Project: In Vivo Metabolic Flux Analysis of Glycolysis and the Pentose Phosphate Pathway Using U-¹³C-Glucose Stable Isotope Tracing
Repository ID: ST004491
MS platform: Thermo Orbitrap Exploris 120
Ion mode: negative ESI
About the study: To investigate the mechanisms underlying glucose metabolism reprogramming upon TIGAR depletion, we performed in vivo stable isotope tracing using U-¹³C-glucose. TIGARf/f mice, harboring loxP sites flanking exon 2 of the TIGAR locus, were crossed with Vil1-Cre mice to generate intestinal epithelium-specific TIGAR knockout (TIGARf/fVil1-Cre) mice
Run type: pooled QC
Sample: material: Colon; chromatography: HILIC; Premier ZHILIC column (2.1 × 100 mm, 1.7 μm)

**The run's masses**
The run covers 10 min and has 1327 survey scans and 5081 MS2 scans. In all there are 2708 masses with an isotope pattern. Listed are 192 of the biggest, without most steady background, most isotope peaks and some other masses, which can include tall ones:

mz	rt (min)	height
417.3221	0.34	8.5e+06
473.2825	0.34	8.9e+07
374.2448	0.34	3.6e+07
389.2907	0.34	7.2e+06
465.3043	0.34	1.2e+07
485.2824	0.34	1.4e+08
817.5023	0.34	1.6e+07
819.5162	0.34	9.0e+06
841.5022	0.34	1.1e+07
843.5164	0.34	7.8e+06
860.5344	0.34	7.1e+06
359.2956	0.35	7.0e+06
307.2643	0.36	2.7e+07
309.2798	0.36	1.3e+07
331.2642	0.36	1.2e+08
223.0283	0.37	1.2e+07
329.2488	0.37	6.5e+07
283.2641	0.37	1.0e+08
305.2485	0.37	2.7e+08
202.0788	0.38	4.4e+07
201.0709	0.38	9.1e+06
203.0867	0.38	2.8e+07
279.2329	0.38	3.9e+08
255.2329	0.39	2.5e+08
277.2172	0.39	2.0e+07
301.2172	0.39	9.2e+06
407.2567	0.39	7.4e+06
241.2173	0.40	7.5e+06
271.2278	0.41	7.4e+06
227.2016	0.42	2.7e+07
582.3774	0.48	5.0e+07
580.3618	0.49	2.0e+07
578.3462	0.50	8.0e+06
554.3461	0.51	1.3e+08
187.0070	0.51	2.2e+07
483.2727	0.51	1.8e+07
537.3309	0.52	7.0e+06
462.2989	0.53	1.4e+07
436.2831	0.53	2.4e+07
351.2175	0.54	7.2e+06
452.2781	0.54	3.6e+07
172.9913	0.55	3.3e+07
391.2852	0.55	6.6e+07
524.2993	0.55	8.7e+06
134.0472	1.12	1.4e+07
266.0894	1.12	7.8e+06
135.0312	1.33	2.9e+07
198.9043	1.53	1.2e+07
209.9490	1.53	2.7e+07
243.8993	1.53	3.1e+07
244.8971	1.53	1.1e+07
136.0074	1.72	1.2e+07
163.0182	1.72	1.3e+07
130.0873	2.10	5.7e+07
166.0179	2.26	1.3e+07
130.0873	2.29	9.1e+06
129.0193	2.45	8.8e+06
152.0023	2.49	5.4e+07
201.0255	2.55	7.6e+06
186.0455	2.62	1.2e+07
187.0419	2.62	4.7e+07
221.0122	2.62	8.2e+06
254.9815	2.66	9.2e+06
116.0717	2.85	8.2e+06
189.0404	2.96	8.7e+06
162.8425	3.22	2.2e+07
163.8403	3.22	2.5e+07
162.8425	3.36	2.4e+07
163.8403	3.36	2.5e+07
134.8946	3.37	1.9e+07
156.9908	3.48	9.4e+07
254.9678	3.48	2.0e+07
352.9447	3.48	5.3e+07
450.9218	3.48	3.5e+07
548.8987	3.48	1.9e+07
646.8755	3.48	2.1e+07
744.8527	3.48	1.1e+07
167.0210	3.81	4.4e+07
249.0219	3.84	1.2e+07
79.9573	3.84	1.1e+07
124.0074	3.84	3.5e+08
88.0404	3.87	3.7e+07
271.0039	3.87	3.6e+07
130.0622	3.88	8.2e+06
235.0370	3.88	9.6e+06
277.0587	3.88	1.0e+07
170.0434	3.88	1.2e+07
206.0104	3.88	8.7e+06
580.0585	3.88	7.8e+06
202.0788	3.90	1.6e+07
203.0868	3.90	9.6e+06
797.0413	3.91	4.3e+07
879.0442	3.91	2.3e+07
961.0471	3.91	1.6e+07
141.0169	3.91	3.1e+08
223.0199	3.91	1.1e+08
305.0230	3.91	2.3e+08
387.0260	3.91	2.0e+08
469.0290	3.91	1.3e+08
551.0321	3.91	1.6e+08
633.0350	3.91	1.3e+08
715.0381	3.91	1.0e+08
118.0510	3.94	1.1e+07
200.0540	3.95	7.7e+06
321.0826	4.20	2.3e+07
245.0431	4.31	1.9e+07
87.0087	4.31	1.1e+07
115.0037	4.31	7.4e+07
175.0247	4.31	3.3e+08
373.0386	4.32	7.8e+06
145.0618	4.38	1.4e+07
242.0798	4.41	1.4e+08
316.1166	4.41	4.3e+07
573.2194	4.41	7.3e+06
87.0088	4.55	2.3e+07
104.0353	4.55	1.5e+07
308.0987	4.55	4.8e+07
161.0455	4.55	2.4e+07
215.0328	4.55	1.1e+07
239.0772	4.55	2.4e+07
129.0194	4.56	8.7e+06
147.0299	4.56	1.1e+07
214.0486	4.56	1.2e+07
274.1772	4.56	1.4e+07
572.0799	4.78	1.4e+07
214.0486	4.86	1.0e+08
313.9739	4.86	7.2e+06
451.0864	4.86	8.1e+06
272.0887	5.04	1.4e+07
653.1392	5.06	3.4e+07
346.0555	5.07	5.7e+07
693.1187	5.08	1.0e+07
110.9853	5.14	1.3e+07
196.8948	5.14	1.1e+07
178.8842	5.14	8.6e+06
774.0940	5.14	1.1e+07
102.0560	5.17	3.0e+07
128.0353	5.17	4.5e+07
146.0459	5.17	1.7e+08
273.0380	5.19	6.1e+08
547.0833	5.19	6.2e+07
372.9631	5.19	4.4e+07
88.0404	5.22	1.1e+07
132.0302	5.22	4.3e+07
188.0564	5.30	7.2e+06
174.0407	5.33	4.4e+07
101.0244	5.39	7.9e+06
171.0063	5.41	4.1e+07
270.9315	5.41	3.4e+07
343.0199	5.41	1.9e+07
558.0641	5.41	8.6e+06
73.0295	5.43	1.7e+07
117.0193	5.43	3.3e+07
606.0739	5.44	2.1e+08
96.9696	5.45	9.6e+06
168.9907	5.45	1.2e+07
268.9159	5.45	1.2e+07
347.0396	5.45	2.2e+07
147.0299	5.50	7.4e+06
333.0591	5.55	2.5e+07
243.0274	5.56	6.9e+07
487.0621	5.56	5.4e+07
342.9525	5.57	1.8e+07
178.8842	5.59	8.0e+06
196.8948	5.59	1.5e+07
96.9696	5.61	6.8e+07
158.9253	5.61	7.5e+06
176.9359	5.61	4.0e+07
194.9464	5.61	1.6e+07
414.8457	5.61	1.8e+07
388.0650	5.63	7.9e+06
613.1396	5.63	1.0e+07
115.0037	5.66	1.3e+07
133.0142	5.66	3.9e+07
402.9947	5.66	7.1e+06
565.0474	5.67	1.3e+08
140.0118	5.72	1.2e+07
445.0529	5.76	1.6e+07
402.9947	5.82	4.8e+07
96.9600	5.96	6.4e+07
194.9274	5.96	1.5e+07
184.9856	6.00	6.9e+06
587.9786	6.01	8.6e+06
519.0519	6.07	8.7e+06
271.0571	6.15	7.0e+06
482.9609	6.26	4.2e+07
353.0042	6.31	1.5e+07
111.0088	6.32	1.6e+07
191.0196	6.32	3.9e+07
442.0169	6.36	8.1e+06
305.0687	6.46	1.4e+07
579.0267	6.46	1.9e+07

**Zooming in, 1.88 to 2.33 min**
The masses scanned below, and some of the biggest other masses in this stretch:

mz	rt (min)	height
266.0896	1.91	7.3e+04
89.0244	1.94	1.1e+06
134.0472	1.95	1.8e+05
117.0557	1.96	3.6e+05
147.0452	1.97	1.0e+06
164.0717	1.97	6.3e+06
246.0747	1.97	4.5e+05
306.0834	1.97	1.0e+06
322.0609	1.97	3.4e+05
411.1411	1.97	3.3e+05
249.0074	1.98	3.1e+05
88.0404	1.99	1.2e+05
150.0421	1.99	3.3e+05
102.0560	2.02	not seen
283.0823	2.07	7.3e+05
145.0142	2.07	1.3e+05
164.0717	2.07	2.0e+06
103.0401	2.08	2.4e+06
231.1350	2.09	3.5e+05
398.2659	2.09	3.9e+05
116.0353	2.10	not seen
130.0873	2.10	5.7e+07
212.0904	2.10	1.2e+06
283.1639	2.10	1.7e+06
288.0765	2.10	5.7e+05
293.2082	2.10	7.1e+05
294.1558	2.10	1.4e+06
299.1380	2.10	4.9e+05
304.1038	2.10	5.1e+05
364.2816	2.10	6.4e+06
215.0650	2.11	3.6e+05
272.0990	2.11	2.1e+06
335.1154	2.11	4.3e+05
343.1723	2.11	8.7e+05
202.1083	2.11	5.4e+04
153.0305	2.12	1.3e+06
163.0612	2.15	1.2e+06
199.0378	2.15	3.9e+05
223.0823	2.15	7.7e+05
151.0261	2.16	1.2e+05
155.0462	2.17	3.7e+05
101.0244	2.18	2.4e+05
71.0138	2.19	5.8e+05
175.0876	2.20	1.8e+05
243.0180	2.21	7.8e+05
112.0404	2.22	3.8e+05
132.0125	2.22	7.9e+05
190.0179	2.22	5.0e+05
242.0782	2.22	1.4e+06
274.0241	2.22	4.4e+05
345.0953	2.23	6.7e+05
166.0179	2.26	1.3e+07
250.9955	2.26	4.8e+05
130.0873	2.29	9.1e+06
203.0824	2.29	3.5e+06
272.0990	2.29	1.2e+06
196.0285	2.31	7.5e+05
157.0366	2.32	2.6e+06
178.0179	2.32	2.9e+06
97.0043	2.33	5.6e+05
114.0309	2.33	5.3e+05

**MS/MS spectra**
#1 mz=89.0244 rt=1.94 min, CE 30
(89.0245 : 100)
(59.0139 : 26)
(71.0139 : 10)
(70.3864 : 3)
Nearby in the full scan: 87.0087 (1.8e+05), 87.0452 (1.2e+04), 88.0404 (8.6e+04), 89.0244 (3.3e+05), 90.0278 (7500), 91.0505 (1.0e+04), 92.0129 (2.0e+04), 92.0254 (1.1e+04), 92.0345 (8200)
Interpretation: Ion C3H5O3-, likely [M-H]- of C3H6O3; structure open. (p = 0.98).
Peaks:
  m/z 59.0139 C2H3O2- (loss of CH2O)
  m/z 71.0139 C3H3O2- (loss of H2O)
  m/z 89.0245 precursor
Structure candidates for C3H6O3 [M-H]-, most likely first:
  Glyceraldehyde, O=CC(O)CO 36%
  Lactic acid, CC(O)C(=O)O 8%
  3-hydroxypropionic acid, O=C(O)CCO 5%
  3-(hydroxymethyl)oxiran-2-ol, OCC1OC1O 4%
  none of these 47%

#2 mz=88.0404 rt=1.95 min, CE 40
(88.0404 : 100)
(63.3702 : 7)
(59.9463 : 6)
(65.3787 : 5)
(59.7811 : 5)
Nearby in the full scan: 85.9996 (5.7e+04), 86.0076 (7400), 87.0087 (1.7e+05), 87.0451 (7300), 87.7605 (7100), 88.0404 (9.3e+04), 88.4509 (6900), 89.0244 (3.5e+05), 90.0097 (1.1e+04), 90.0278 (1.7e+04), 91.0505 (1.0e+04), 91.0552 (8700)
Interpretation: Composition C3H6NO2-; not identified further. A better scan would help confirm this.

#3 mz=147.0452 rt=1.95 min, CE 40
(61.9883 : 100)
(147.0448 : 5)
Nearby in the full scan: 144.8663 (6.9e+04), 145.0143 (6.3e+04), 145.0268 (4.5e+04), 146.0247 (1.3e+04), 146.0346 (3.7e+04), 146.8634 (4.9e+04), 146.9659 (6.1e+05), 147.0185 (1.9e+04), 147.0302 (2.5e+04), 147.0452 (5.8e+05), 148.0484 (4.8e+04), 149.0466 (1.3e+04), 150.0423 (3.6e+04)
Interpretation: Tentative composition C9H7O2-. Some main peaks are unassigned, so the spectrum may be mixed. The spectrum may be mixed.

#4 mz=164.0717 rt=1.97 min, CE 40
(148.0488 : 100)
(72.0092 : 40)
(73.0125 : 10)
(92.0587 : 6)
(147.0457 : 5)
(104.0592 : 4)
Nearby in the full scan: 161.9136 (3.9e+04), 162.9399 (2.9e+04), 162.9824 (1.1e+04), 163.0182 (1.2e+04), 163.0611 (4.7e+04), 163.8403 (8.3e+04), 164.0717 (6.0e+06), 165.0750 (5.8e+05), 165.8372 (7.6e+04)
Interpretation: Composition C9H10NO2-; not identified further. Some main peaks are unassigned, so the spectrum may be mixed.

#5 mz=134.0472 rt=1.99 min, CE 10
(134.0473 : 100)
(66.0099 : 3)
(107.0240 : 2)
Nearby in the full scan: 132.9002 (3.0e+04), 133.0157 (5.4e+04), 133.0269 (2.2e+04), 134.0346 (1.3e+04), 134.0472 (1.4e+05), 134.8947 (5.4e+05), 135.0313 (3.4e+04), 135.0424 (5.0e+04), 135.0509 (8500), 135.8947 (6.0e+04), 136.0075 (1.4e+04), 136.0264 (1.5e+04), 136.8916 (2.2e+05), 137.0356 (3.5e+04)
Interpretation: Composition C5H4N5-; not identified further. (p = 1.00)

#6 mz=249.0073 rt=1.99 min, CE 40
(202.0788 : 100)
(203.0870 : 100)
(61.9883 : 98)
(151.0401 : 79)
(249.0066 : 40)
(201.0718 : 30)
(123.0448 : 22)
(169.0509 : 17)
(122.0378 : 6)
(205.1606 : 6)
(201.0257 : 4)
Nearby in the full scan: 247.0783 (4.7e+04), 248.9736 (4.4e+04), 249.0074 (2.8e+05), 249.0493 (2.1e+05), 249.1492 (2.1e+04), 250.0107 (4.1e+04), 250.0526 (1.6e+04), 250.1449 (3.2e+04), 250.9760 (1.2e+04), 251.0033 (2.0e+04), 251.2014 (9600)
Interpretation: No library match. No formula scored well. Losses from the precursor: SO3 to 169.0509. By mass alone: 169.0509 C8H9O4-, 123.0448 C7H7O2-.

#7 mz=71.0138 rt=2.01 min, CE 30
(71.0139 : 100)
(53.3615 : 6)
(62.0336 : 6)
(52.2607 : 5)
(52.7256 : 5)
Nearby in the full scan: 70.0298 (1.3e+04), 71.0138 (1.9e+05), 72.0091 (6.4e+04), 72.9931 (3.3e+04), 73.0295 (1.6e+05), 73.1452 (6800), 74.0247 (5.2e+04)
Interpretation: Composition C3H3O2-; not identified further. Possibly formed in the source.

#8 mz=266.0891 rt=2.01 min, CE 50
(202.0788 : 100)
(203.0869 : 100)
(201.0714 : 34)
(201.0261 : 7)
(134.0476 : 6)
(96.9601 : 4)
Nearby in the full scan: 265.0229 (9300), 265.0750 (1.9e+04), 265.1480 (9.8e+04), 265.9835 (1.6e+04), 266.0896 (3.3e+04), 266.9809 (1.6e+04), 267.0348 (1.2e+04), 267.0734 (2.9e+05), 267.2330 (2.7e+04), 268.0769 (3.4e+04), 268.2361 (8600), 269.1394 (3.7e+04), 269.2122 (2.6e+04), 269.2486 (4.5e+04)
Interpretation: Tentative composition C10H12N5O4-. Some main peaks are unassigned, so the spectrum may be mixed.

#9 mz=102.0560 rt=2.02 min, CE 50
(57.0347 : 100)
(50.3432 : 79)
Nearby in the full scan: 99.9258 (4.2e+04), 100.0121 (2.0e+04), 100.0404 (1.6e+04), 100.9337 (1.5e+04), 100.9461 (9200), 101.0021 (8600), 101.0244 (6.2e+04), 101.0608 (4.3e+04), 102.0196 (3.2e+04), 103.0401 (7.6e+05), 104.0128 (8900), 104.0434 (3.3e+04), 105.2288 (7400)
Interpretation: Ion C4H8NO2-, likely [M-H]- of C4H9NO2; structure open. A better scan would help confirm this. (p = 0.84).
Peaks:
  m/z 57.0347 C3H5O- (loss of CH3NO)

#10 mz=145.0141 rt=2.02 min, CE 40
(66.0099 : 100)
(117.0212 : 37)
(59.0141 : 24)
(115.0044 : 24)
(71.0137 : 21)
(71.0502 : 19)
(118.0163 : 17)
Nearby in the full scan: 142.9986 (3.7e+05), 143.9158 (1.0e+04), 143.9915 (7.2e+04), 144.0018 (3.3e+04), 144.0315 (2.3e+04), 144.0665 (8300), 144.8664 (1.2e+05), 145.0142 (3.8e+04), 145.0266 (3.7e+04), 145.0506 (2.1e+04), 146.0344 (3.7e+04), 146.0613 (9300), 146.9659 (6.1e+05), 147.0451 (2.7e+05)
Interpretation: Composition C5H5O5-; not identified further. The spectrum may be mixed.

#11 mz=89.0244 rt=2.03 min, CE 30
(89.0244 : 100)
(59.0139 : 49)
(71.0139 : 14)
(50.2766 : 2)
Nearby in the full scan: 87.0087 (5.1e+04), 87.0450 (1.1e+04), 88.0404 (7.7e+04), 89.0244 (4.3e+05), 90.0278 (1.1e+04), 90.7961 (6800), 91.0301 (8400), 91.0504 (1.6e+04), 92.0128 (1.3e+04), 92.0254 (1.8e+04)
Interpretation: Ion C3H5O3-, likely [M-H]- of C3H6O3; structure open. (p = 0.99). Likely class: Organooxygen compounds.
Peaks:
  m/z 59.0139 C2H3O2- (loss of CH2O)
  m/z 71.0139 C3H3O2- (loss of H2O)
  m/z 89.0244 precursor
Structure candidates for C3H6O3 [M-H]-, most likely first:
  Glyceraldehyde, O=CC(O)CO 35%
  3-hydroxypropionic acid, O=C(O)CCO 16%
  Lactic acid, CC(O)C(=O)O 5%
  none of these 44%

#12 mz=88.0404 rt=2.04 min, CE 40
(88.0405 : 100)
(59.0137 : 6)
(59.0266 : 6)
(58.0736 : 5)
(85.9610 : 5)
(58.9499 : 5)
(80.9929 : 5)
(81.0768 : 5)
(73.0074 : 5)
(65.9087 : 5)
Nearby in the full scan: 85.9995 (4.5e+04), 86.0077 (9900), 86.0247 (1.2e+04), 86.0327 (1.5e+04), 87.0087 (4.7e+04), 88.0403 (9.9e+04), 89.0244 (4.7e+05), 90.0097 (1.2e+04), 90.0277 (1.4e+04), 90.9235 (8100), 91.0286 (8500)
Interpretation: Ion C3H6NO2-, likely [M-H]- of C3H7NO2; structure open.

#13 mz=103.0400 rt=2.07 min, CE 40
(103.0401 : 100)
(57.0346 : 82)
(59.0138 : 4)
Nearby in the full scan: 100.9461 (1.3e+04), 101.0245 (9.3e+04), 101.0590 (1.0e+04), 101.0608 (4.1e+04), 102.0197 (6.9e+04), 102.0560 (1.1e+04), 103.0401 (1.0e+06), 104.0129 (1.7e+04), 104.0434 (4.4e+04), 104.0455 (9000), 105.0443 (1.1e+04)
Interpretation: Composition C4H7O3-; not identified further. (p = 1.00).
Peaks:
  m/z 57.0346 C3H5O- (loss of CH2O2)
  m/z 59.0138 C2H3O2- (loss of C2H4O)
  m/z 103.0401 precursor

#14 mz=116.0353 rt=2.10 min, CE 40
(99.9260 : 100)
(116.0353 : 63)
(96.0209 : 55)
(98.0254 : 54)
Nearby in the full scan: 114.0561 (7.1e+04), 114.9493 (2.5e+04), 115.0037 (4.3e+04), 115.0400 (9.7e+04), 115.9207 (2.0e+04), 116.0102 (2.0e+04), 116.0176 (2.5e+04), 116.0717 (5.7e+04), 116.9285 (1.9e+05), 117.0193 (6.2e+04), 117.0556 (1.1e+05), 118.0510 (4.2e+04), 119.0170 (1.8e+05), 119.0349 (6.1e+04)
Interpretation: Ion C4H6NO3-, likely [M-H]- of C4H7NO3; structure open.

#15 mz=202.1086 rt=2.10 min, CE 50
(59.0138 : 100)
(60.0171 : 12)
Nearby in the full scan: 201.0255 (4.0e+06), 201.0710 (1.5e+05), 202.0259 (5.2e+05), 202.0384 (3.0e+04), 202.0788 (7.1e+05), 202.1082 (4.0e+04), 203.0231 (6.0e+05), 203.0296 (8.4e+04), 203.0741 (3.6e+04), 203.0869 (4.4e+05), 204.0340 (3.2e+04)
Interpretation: Likely Acetylcarnitine, CC(=O)OC(CC(=O)O)C[N+](C)(C)C or a close isomer (C9H17NO4, [M-H]-). (p = 0.84) The spectrum may be mixed.
Peaks:
  m/z 59.0138 C2H3O2- (loss of C7H13NO2)
Structure candidates for C9H18NO4 [M-H]-, most likely first:
  Acetylcarnitine, CC(=O)OC(CC(=O)O)C[N+](C)(C)C 40%
  none of these 60%

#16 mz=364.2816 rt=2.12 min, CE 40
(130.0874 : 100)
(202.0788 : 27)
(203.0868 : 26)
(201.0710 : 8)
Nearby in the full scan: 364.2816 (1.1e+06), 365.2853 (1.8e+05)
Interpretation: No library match. Ranked ion formulas (unconfirmed): C17H38N3O5-, score 0.31. By mass alone: 130.0874 C6H12NO2-.

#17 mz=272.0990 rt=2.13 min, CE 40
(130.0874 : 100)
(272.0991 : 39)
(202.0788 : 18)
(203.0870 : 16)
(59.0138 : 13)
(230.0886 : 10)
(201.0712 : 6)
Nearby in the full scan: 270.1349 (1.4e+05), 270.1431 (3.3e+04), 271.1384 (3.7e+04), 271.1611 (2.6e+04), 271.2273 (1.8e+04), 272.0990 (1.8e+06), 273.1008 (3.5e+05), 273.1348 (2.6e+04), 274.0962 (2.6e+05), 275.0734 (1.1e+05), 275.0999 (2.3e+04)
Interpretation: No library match. Ranked ion formulas (unconfirmed): C8H18NO9-, score 0.29. By mass alone: 59.0138 C2H3O2-.

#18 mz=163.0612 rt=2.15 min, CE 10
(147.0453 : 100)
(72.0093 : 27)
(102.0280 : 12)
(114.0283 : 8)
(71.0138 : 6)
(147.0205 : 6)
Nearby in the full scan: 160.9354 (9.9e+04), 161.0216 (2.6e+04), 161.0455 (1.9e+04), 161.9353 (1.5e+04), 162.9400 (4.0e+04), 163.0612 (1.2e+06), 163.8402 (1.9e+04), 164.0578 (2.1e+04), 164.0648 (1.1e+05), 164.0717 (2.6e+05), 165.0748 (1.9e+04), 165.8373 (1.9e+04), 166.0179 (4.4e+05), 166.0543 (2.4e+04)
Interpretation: Composition C6H11O5-; not identified further. Some main peaks are unassigned, so the spectrum may be mixed.

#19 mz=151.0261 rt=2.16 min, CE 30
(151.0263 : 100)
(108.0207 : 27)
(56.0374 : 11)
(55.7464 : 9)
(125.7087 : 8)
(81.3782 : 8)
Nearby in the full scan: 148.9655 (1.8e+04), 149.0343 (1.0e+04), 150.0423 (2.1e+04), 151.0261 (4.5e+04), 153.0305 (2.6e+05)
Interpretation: Composition C5H3N4O2-; not identified further. A better scan would help confirm this.

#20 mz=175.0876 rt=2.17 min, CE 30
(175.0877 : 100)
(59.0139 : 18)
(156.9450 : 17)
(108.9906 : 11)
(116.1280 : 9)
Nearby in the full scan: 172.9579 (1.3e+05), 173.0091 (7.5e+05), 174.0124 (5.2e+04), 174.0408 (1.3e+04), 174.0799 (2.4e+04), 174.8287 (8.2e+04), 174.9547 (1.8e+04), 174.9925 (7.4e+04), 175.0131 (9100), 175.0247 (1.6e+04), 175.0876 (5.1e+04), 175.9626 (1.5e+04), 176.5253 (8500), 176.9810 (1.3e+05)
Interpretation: Tentative composition C10H11N2O-. The spectrum may be mixed.

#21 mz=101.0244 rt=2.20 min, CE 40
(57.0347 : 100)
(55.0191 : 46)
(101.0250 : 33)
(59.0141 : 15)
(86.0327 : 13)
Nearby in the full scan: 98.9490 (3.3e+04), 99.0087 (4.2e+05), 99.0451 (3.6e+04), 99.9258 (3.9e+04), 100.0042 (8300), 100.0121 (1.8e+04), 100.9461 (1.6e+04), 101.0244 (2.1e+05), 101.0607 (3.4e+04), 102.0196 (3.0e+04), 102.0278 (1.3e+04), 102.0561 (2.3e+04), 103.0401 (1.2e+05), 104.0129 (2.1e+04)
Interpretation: Composition C4H5O3-; not identified further. (p = 1.00).
Peaks:
  m/z 55.0191 C3H3O- (loss of CH2O2)
  m/z 57.0347 C3H5O- (loss of CO2)
  m/z 59.0141 C2H3O2- (loss of C2H2O)
  m/z 101.0250 precursor

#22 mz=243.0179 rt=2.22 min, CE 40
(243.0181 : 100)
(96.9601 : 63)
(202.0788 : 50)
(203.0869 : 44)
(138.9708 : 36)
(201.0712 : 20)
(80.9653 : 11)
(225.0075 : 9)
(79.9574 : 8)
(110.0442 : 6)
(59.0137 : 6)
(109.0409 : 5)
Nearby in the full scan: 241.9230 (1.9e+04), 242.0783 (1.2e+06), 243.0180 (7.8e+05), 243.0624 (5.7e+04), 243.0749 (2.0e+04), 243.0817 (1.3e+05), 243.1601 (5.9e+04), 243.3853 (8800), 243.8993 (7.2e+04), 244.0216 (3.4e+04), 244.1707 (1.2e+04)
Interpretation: Ion C6H11O8S-, likely [M-H]- of C6H12O8S; structure open. (p = 0.99).
Peaks:
  m/z 59.0137 C2H3O2- (loss of C4H8O6S)
  m/z 80.9653 HO3S- (loss of C6H10O5)
  m/z 96.9601 HO4S- (loss of C6H10O4)
  m/z 138.9708 C2H3O5S- (loss of C4H8O3)
  m/z 225.0075 C6H9O7S- (loss of H2O)
  m/z 243.0181 precursor
Structure candidates for C6H12O8S [M-H]-, most likely first:
  CC1OC(O)C(OS(=O)(=O)O)C(O)C1O (in silico) 5%
  2,3,4,5-tetrahydroxy-6-methyloxane-2-sulfonic acid, CC1OC(O)(S(=O)(=O)O)C(O)C(O)C1O 5%
  CC(O)C(O)C(O)C(C=O)OS(=O)(=O)O (in silico) 3%
  none of these 87%

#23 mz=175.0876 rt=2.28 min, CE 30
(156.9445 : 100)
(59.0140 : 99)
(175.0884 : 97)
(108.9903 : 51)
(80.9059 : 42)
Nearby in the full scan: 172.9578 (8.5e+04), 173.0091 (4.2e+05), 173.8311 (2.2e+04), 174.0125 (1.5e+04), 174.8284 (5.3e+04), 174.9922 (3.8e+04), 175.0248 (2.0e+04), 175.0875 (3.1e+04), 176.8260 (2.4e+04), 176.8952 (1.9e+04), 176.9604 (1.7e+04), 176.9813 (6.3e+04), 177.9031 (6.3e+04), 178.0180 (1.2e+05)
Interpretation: Tentative composition C10H11N2O-. The spectrum may be mixed.

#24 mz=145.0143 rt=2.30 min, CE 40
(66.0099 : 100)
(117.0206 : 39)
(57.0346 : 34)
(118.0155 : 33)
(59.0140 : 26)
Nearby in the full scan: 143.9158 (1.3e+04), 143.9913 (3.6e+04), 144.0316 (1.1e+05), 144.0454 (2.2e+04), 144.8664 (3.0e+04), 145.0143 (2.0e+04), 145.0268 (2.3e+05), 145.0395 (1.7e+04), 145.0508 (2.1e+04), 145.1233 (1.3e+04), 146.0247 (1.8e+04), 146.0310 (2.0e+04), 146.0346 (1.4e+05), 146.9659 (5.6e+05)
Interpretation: Tentative composition C5H5O5-. The spectrum may be mixed.

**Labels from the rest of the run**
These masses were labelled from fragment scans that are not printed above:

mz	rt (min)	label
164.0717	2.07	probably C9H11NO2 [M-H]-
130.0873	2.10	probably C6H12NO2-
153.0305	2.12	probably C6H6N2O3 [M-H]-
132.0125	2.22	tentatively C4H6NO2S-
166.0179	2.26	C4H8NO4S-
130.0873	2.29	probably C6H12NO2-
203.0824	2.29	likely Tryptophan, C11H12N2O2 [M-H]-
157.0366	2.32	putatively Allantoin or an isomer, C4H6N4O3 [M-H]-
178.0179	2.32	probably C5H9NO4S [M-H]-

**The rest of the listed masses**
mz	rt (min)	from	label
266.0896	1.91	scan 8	tentatively C10H12N5O4- (the spectrum may be mixed)
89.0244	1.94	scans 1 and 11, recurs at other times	probably C3H6O3 [M-H]- (perhaps background, or a peak's tail)
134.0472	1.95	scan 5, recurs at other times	C5H4N5- (perhaps background, or a peak's tail)
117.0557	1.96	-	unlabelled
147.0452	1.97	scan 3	tentatively C9H7O2- (the spectrum may be mixed)
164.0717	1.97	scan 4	probably C9H10NO2- (the spectrum may be mixed)
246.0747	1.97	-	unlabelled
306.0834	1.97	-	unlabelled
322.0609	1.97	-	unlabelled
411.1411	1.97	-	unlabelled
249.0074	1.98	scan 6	unlabelled
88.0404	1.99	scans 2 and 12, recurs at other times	probably C3H7NO2 [M-H]- (perhaps background, or a peak's tail)
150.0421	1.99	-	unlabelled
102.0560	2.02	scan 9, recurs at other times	probably C4H9NO2 [M-H]- (not in the survey scan, so doubtful) (perhaps background, or a peak's tail)
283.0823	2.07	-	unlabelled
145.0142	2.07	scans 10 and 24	probably C5H5O5- (the spectrum may be mixed)
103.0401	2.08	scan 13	C4H7O3-
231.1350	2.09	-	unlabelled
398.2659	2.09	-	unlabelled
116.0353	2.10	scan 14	probably C4H7NO3 [M-H]- (not in the survey scan, so doubtful)
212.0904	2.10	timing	probably [M-H+CH3COONa]- of the molecule that gives 130.0873 (C6H13NO2)
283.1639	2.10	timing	probably [2M+Na-2H]- of the molecule that gives 130.0873 (C6H13NO2)
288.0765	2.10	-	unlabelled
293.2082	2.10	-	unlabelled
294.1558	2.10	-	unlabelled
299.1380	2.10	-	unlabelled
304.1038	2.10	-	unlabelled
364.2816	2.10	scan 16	unlabelled
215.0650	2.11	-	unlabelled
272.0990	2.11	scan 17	unlabelled
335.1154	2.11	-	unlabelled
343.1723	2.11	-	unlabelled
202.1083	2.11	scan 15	likely Acetylcarnitine or an isomer, C9H17NO4 [M-H]- (the spectrum may be mixed)
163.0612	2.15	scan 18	probably C6H11O5- (the spectrum may be mixed)
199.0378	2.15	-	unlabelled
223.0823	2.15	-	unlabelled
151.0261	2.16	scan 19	probably C5H3N4O2-
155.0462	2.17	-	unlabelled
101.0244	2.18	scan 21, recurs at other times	C4H5O3- (perhaps background, or a peak's tail)
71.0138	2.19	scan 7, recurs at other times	probably C3H3O2- (perhaps background, or a peak's tail)
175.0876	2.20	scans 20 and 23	tentatively C10H11N2O- (the spectrum may be mixed)
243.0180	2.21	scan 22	probably C6H12O8S [M-H]-
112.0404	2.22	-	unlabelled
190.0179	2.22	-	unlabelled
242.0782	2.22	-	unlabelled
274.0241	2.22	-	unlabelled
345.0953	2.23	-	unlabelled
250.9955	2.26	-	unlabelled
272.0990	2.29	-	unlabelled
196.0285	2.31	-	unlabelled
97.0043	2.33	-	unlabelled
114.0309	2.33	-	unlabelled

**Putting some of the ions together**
- At 2.10 min, 3 masses probably come from one molecule, C6H13NO2: 130.0873 [M-H]-, 212.0904 [M-H+CH3COONa]- and 283.1639 [2M+Na-2H]-.